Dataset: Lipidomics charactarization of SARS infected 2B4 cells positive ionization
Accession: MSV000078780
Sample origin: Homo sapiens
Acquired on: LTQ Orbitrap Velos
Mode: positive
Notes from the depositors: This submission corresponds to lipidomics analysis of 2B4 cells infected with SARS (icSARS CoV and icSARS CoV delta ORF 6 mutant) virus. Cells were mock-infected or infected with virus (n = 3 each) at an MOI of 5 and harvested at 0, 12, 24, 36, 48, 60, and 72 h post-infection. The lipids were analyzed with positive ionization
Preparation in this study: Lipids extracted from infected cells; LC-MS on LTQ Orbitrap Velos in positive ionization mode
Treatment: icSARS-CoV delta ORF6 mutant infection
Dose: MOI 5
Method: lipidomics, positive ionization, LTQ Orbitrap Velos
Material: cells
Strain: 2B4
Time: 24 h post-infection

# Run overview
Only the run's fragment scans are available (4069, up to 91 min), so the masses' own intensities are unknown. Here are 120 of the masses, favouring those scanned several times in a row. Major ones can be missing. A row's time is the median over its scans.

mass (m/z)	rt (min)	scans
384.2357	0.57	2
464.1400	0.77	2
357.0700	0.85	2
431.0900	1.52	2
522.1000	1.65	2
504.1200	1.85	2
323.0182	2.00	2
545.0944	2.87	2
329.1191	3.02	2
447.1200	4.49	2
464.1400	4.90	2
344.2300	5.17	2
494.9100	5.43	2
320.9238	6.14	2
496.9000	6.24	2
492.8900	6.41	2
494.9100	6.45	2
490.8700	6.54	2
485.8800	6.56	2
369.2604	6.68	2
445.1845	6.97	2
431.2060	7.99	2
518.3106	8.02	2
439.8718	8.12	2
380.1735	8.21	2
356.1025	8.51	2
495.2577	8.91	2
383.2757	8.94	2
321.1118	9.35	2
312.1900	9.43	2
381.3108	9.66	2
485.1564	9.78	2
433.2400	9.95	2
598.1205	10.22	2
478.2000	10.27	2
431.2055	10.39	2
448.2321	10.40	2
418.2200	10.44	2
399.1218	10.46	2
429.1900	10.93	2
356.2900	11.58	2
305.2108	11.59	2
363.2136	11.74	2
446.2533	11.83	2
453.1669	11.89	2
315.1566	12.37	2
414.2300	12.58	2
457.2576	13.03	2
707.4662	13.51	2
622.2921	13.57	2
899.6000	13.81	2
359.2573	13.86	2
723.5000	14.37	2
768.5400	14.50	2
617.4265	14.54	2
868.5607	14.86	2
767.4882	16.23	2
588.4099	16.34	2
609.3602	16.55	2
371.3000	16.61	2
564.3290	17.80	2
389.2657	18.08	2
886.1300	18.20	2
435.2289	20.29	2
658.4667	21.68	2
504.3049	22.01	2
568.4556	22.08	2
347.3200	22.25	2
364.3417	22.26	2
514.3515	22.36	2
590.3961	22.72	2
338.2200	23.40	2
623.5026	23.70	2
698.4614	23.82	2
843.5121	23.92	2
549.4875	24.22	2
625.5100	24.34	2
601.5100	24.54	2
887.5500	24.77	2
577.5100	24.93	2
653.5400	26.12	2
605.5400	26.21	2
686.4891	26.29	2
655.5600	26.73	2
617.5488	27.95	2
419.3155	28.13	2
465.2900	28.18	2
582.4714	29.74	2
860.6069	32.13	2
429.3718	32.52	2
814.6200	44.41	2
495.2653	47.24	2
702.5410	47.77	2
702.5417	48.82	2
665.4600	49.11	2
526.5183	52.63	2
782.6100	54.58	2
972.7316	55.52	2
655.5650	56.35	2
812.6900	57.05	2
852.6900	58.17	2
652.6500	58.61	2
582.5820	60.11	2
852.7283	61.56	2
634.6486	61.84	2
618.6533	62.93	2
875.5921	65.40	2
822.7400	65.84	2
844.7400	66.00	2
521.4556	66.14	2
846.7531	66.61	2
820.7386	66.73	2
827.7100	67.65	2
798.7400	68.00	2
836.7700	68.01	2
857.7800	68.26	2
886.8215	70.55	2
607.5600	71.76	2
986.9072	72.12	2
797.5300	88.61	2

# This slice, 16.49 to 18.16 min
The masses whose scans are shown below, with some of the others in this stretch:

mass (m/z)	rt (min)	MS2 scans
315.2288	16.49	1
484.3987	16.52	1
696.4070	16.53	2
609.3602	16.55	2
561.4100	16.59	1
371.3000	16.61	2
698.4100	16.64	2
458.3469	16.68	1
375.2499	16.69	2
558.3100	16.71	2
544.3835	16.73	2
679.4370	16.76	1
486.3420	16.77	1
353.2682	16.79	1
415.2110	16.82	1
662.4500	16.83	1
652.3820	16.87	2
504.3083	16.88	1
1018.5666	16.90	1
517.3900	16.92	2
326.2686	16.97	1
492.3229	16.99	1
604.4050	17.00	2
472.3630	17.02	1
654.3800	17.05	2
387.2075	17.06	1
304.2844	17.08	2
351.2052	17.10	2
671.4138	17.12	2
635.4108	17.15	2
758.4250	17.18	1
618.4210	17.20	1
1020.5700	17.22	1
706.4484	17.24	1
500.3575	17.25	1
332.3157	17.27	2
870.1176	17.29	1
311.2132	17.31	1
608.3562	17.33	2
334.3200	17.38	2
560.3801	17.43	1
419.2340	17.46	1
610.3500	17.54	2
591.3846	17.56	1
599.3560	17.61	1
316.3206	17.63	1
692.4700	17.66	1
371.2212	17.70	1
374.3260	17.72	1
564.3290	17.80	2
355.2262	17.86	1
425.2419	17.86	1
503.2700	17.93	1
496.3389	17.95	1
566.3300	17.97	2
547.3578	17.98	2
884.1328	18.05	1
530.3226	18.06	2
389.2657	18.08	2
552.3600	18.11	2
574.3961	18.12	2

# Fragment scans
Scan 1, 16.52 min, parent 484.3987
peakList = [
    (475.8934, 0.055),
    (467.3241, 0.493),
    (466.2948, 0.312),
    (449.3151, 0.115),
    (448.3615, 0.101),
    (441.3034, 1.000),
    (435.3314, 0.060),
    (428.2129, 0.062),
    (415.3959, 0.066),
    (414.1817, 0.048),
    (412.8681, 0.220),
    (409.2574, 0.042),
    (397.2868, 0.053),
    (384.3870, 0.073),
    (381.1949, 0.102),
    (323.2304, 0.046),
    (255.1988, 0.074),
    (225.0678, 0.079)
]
Tentative composition C28H54NO5+. A better scan would help confirm this. Some main peaks are unassigned, so the spectrum may be mixed.

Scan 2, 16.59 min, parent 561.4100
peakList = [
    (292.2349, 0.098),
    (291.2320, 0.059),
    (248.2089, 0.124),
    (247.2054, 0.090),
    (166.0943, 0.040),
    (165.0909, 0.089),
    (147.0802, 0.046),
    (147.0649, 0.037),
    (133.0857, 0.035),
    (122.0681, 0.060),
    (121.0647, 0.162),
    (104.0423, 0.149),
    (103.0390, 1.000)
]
Tentative composition C29H57N2O8+. Another ion of the same compound would help confirm this.
Peak formulas, by exact mass:
103.0390 C4H7O3+
121.0647 C8H9O+
147.0802 C10H11O+
165.0909 C10H13O2+
247.2054 C17H27O+
291.2320 C19H31O2+

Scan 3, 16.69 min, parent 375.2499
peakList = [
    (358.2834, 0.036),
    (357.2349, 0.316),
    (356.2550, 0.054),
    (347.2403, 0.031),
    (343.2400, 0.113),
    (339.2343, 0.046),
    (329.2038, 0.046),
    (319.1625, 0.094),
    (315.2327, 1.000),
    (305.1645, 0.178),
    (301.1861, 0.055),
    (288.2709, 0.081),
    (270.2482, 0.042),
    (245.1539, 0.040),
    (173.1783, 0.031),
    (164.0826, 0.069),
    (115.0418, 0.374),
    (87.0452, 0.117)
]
Tentative composition C21H36NaO4+.

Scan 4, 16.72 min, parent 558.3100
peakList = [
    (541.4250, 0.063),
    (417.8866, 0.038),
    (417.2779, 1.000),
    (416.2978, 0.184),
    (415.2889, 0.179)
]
No confident match or formula.

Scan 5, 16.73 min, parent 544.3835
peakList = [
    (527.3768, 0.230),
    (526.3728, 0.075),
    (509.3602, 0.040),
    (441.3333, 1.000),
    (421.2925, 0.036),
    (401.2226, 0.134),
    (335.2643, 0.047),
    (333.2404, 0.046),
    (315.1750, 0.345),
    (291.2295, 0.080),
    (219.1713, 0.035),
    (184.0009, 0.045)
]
Tentative composition C29H54NO8+. A better scan would help confirm this.

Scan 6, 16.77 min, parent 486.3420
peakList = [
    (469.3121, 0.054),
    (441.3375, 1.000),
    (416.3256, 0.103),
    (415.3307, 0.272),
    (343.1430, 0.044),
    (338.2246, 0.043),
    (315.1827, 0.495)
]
Tentative composition C26H48NO7+. A better scan would help confirm this. Some main peaks are unassigned, so the spectrum may be mixed.

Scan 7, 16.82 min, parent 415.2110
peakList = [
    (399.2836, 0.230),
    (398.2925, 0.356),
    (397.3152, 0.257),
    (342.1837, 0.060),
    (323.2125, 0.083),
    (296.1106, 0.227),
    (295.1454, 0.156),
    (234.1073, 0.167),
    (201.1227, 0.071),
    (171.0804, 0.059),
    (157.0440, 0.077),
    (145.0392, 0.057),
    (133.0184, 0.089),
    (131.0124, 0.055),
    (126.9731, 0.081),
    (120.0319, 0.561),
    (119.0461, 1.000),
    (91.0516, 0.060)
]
Tentative composition C24H31O6+. A better scan would help confirm this. Some main peaks are unassigned, so the spectrum may be mixed.

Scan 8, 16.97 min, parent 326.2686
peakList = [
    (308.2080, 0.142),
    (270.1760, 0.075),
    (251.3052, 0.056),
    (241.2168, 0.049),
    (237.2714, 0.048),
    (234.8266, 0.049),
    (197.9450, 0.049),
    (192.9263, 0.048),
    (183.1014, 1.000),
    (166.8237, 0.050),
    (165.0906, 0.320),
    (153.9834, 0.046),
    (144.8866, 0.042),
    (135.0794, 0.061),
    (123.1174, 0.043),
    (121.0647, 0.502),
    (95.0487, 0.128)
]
Tentative composition C19H36NO3+.
Structure candidates for C19H32O3 [M+NH4]+, most likely first:
2-[2-(4-nonylphenoxy)ethoxy]ethanol, CCCCCCCCCc1ccc(OCCOCCO)cc1 0.27
none of these 0.73
Peak formulas, by exact mass:
95.0487 C6H7O+
121.0647 C8H9O+
123.1174 C9H15+
135.0794 C9H11O+
165.0906 C10H13O2+
183.1014 C10H15O3+ (C9H21N lost)
241.2168 C15H29O2+ (C4H7NO lost)

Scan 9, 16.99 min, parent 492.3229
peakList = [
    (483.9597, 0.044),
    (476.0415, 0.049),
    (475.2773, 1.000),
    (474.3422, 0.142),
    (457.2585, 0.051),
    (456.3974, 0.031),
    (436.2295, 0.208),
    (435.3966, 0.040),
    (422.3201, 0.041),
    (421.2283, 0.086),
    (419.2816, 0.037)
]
Tentative composition C28H47NO4P+. Another ion of the same compound would help confirm this. Some main peaks are unassigned, so the spectrum may be mixed.

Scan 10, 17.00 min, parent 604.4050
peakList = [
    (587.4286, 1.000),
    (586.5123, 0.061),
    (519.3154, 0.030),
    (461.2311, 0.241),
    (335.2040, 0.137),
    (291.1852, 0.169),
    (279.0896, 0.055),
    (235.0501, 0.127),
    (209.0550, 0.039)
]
Tentative composition C31H58NO10+. A better scan would help confirm this. Some main peaks are unassigned, so the spectrum may be mixed.

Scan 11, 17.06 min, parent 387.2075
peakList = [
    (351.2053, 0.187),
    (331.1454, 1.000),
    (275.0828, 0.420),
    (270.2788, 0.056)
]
Likely formula C24H31ClO2 ([M+H]+, ion C24H32ClO2+).
Structure candidates for C24H31ClO2 [M+H]+, most likely first:
CC(C)(C)C1=CC(=C2C=C(C(C)(C)C)C(=O)C(C(C)(C)C)=C2)C=C(Cl)C1=O 0.45
none of these 0.55
Peak formulas, by exact mass:
275.0828 C16H16ClO2+ (C8H16 lost)
331.1454 C20H24ClO2+ (C4H8 lost)

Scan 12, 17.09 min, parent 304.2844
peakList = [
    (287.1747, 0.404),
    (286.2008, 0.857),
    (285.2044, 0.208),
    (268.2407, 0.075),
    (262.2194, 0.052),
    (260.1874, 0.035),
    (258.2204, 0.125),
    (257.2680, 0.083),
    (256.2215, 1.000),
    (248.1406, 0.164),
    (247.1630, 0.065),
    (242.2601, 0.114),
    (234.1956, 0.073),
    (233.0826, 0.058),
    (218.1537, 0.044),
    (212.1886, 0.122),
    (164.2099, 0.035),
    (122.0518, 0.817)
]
Tentative composition C17H38NO3+. Some main peaks are unassigned, so the spectrum may be mixed.

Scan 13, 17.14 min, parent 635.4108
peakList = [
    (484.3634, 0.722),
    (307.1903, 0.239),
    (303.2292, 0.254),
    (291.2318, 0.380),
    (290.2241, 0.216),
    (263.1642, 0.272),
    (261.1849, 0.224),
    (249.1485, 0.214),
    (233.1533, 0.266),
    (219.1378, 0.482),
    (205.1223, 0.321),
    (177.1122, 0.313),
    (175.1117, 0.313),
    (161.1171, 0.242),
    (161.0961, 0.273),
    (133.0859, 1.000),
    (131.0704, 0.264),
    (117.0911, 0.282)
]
Small ions: 161.1171 C8H17O3+, 133.0859 C6H13O3+, 131.0704 C6H11O3+, 117.0911 C6H13O2+. Candidate ion formulas, none certain: C31H59N2O11+, score 0.17.

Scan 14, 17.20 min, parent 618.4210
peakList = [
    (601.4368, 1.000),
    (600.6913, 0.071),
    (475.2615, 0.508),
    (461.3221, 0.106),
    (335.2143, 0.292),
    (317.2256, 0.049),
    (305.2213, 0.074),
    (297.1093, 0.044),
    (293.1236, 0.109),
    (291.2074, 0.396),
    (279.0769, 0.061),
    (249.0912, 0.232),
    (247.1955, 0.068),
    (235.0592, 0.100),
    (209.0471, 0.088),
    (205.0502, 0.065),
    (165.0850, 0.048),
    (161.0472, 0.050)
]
Tentative composition C32H60NO10+. A better scan would help confirm this. Some main peaks are unassigned, so the spectrum may be mixed.

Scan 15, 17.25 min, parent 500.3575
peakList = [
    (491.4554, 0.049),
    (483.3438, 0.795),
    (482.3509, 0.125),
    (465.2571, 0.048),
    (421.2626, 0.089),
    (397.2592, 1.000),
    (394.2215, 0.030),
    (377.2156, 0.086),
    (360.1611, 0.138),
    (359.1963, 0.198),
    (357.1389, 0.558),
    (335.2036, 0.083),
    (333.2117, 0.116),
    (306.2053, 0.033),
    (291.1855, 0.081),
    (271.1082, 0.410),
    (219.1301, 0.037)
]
Tentative composition C27H50NO7+. Some main peaks are unassigned, so the spectrum may be mixed.

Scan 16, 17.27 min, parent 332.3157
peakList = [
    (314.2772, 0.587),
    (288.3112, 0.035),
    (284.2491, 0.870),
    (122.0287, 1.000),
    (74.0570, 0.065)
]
Tentative composition C19H42NO3+. A better scan would help confirm this. Some main peaks are unassigned, so the spectrum may be mixed.

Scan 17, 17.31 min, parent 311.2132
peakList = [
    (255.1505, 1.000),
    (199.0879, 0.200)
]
Likely formula C18H31O2P ([M+H]+, ion C18H32O2P+).
Structure candidates for C18H31O2P [M+H]+, most likely first:
CC(C)(C)c1cc(C(C)(C)C)c(OPO)c(C(C)(C)C)c1 (in silico) 0.15
none of these 0.85
Peak formulas, by exact mass:
199.0879 C10H16O2P+ (C8H16 lost)
255.1505 C14H24O2P+ (C4H8 lost)

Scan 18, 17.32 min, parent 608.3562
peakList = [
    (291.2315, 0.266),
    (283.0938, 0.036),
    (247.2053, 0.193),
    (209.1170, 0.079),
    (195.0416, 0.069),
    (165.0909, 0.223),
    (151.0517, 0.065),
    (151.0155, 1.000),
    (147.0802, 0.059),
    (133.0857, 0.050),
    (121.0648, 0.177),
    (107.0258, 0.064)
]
Small ions: 133.0857 C6H13O3+, 121.0648 C8H9O+. Candidate ion formulas, none certain: C29H55NO10P+, score 0.31.

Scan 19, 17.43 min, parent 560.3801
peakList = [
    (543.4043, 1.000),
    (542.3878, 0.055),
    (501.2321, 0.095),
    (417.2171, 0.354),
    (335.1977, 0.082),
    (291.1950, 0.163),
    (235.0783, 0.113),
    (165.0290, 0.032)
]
Tentative composition C29H54NO9+. A better scan would help confirm this. Some main peaks are unassigned, so the spectrum may be mixed.

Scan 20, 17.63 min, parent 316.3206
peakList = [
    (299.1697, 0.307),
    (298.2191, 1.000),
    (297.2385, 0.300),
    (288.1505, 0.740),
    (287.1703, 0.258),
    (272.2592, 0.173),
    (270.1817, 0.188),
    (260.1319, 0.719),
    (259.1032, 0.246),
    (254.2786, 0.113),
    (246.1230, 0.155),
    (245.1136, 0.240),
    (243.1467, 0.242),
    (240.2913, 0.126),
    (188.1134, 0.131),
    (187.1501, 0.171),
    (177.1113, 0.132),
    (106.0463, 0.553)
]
Tentative composition C19H42NO2+. Some main peaks are unassigned, so the spectrum may be mixed.

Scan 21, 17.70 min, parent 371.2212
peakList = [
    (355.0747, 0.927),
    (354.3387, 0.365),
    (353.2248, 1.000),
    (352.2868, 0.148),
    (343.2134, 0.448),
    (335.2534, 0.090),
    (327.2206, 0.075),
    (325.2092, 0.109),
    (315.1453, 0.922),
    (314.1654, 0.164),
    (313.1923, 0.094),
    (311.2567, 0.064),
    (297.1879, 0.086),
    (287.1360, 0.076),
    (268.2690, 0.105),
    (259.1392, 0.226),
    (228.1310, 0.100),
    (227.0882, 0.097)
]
Tentative composition C23H31O4+. A better scan would help confirm this. Some main peaks are unassigned, so the spectrum may be mixed.

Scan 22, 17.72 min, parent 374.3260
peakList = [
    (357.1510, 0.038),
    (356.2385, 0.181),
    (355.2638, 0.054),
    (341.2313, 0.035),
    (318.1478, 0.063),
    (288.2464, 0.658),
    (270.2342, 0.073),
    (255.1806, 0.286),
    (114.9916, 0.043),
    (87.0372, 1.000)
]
Ion formula C21H44NO4+; adduct and structure open. A better scan would help confirm this. Some main peaks are unassigned, so the spectrum may be mixed.

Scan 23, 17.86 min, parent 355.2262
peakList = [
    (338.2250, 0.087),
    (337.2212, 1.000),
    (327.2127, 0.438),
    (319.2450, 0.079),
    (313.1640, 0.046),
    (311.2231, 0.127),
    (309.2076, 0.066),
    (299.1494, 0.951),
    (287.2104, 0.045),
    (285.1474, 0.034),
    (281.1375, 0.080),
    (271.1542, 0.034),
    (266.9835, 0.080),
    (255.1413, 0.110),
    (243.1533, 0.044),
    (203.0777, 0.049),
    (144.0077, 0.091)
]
Tentative composition C23H31O3+. Some main peaks are unassigned, so the spectrum may be mixed.

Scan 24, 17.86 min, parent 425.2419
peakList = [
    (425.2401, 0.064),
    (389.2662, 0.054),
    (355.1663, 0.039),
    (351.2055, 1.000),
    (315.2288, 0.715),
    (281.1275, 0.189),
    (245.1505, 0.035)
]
Candidate ion formulas, none certain: C25H33N2O4+, score 0.27; C21H39NaO5P+, score 0.11.

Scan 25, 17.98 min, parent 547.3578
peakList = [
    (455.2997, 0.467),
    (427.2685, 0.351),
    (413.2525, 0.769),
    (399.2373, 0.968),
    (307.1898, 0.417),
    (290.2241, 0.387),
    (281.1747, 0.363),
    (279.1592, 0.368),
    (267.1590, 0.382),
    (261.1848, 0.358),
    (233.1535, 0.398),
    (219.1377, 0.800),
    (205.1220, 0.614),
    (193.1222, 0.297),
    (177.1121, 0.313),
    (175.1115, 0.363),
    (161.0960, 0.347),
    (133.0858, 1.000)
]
Small ions: 133.0858 C6H13O3+. Candidate ion formulas, none certain: C27H51N2O9+, score 0.46.

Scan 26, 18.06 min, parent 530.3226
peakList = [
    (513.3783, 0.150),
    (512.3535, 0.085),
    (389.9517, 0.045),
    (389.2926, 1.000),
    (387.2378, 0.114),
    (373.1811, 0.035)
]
Likely the lipid LPE 22:4 (C27H48NO7P, [M+H]+). A better scan would help confirm this.
Peak formulas, by exact mass:
389.2926 C24H39NO3+•

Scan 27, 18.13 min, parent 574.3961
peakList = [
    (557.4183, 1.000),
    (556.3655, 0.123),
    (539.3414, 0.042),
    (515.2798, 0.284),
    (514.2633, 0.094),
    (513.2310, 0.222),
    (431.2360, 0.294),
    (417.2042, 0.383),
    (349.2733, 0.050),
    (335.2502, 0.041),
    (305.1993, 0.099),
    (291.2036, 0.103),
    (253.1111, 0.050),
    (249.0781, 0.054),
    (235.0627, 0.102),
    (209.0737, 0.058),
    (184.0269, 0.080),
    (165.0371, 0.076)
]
Ion formula C30H56NO9+; adduct and structure open. A better scan would help confirm this. Some main peaks are unassigned, so the spectrum may be mixed.

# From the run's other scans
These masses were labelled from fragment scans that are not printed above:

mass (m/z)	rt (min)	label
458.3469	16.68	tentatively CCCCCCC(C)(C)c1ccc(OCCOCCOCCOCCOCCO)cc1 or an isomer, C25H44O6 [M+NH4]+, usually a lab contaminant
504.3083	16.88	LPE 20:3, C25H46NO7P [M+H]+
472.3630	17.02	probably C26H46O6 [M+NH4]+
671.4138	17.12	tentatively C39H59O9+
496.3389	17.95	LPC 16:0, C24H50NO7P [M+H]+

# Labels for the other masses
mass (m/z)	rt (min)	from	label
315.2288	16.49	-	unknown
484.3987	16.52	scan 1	tentatively C28H54NO5+ (the spectrum may be mixed)
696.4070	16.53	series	probably a PEG-type polymer or detergent, in a series with steps of C2H4O
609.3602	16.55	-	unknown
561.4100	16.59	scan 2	tentatively C29H57N2O8+
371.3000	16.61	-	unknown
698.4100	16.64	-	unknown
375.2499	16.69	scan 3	tentatively C21H36NaO4+
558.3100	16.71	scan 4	unknown
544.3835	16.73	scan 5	tentatively C29H54NO8+, in a PEG-type series, so probably a contaminant
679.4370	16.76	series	probably a PEG-type polymer or detergent, in a series with steps of C2H4O
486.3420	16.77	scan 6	tentatively C26H48NO7+ (the spectrum may be mixed)
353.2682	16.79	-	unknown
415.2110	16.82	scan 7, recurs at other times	tentatively C24H31O6+ (the spectrum may be mixed) (perhaps background, or a peak's tail)
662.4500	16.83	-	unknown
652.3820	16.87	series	probably a PEG-type polymer or detergent, in a series with steps of C2H4O
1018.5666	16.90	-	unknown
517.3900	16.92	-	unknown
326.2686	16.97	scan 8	tentatively C19H36NO3+
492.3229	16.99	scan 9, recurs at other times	tentatively C28H47NO4P+ (the spectrum may be mixed) (perhaps background, or a peak's tail)
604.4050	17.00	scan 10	tentatively C31H58NO10+ (the spectrum may be mixed)
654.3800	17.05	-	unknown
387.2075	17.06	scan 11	probably C24H31ClO2 [M+H]+
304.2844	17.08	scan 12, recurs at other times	tentatively C17H38NO3+ (the spectrum may be mixed) (perhaps background, or a peak's tail)
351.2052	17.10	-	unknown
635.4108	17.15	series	probably a PEG-type polymer or detergent, in a series with steps of C2H4O
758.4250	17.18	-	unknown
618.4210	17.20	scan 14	tentatively C32H60NO10+ (the spectrum may be mixed)
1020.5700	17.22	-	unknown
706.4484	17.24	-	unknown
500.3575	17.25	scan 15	tentatively C27H50NO7+ (the spectrum may be mixed), in a PEG-type series, so probably a contaminant
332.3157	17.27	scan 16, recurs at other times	tentatively C19H42NO3+ (the spectrum may be mixed) (perhaps background, or a peak's tail)
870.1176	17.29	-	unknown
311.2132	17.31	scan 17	probably C18H31O2P [M+H]+
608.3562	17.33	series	probably a PEG-type polymer or detergent, in a series with steps of C2H4O
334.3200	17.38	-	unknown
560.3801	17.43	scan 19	tentatively C29H54NO9+ (the spectrum may be mixed)
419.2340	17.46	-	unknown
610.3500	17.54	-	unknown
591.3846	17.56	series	probably a PEG-type polymer or detergent, in a series with steps of C2H4O
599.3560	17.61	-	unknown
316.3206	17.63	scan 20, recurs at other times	tentatively C19H42NO2+ (the spectrum may be mixed) (perhaps background, or a peak's tail)
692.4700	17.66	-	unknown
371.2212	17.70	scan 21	tentatively C23H31O4+ (the spectrum may be mixed)
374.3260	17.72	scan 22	probably C21H44NO4+ (the spectrum may be mixed)
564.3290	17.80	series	probably a PEG-type polymer or detergent, in a series with steps of C2H4O
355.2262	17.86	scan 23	tentatively C23H31O3+ (the spectrum may be mixed)
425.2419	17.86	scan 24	unknown
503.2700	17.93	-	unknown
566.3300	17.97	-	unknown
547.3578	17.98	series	probably a PEG-type polymer or detergent, in a series with steps of C2H4O
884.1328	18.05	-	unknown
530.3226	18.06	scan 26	likely LPE 22:4, C27H48NO7P [M+H]+
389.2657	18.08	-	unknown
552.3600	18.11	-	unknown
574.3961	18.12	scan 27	probably C30H56NO9+ (the spectrum may be mixed)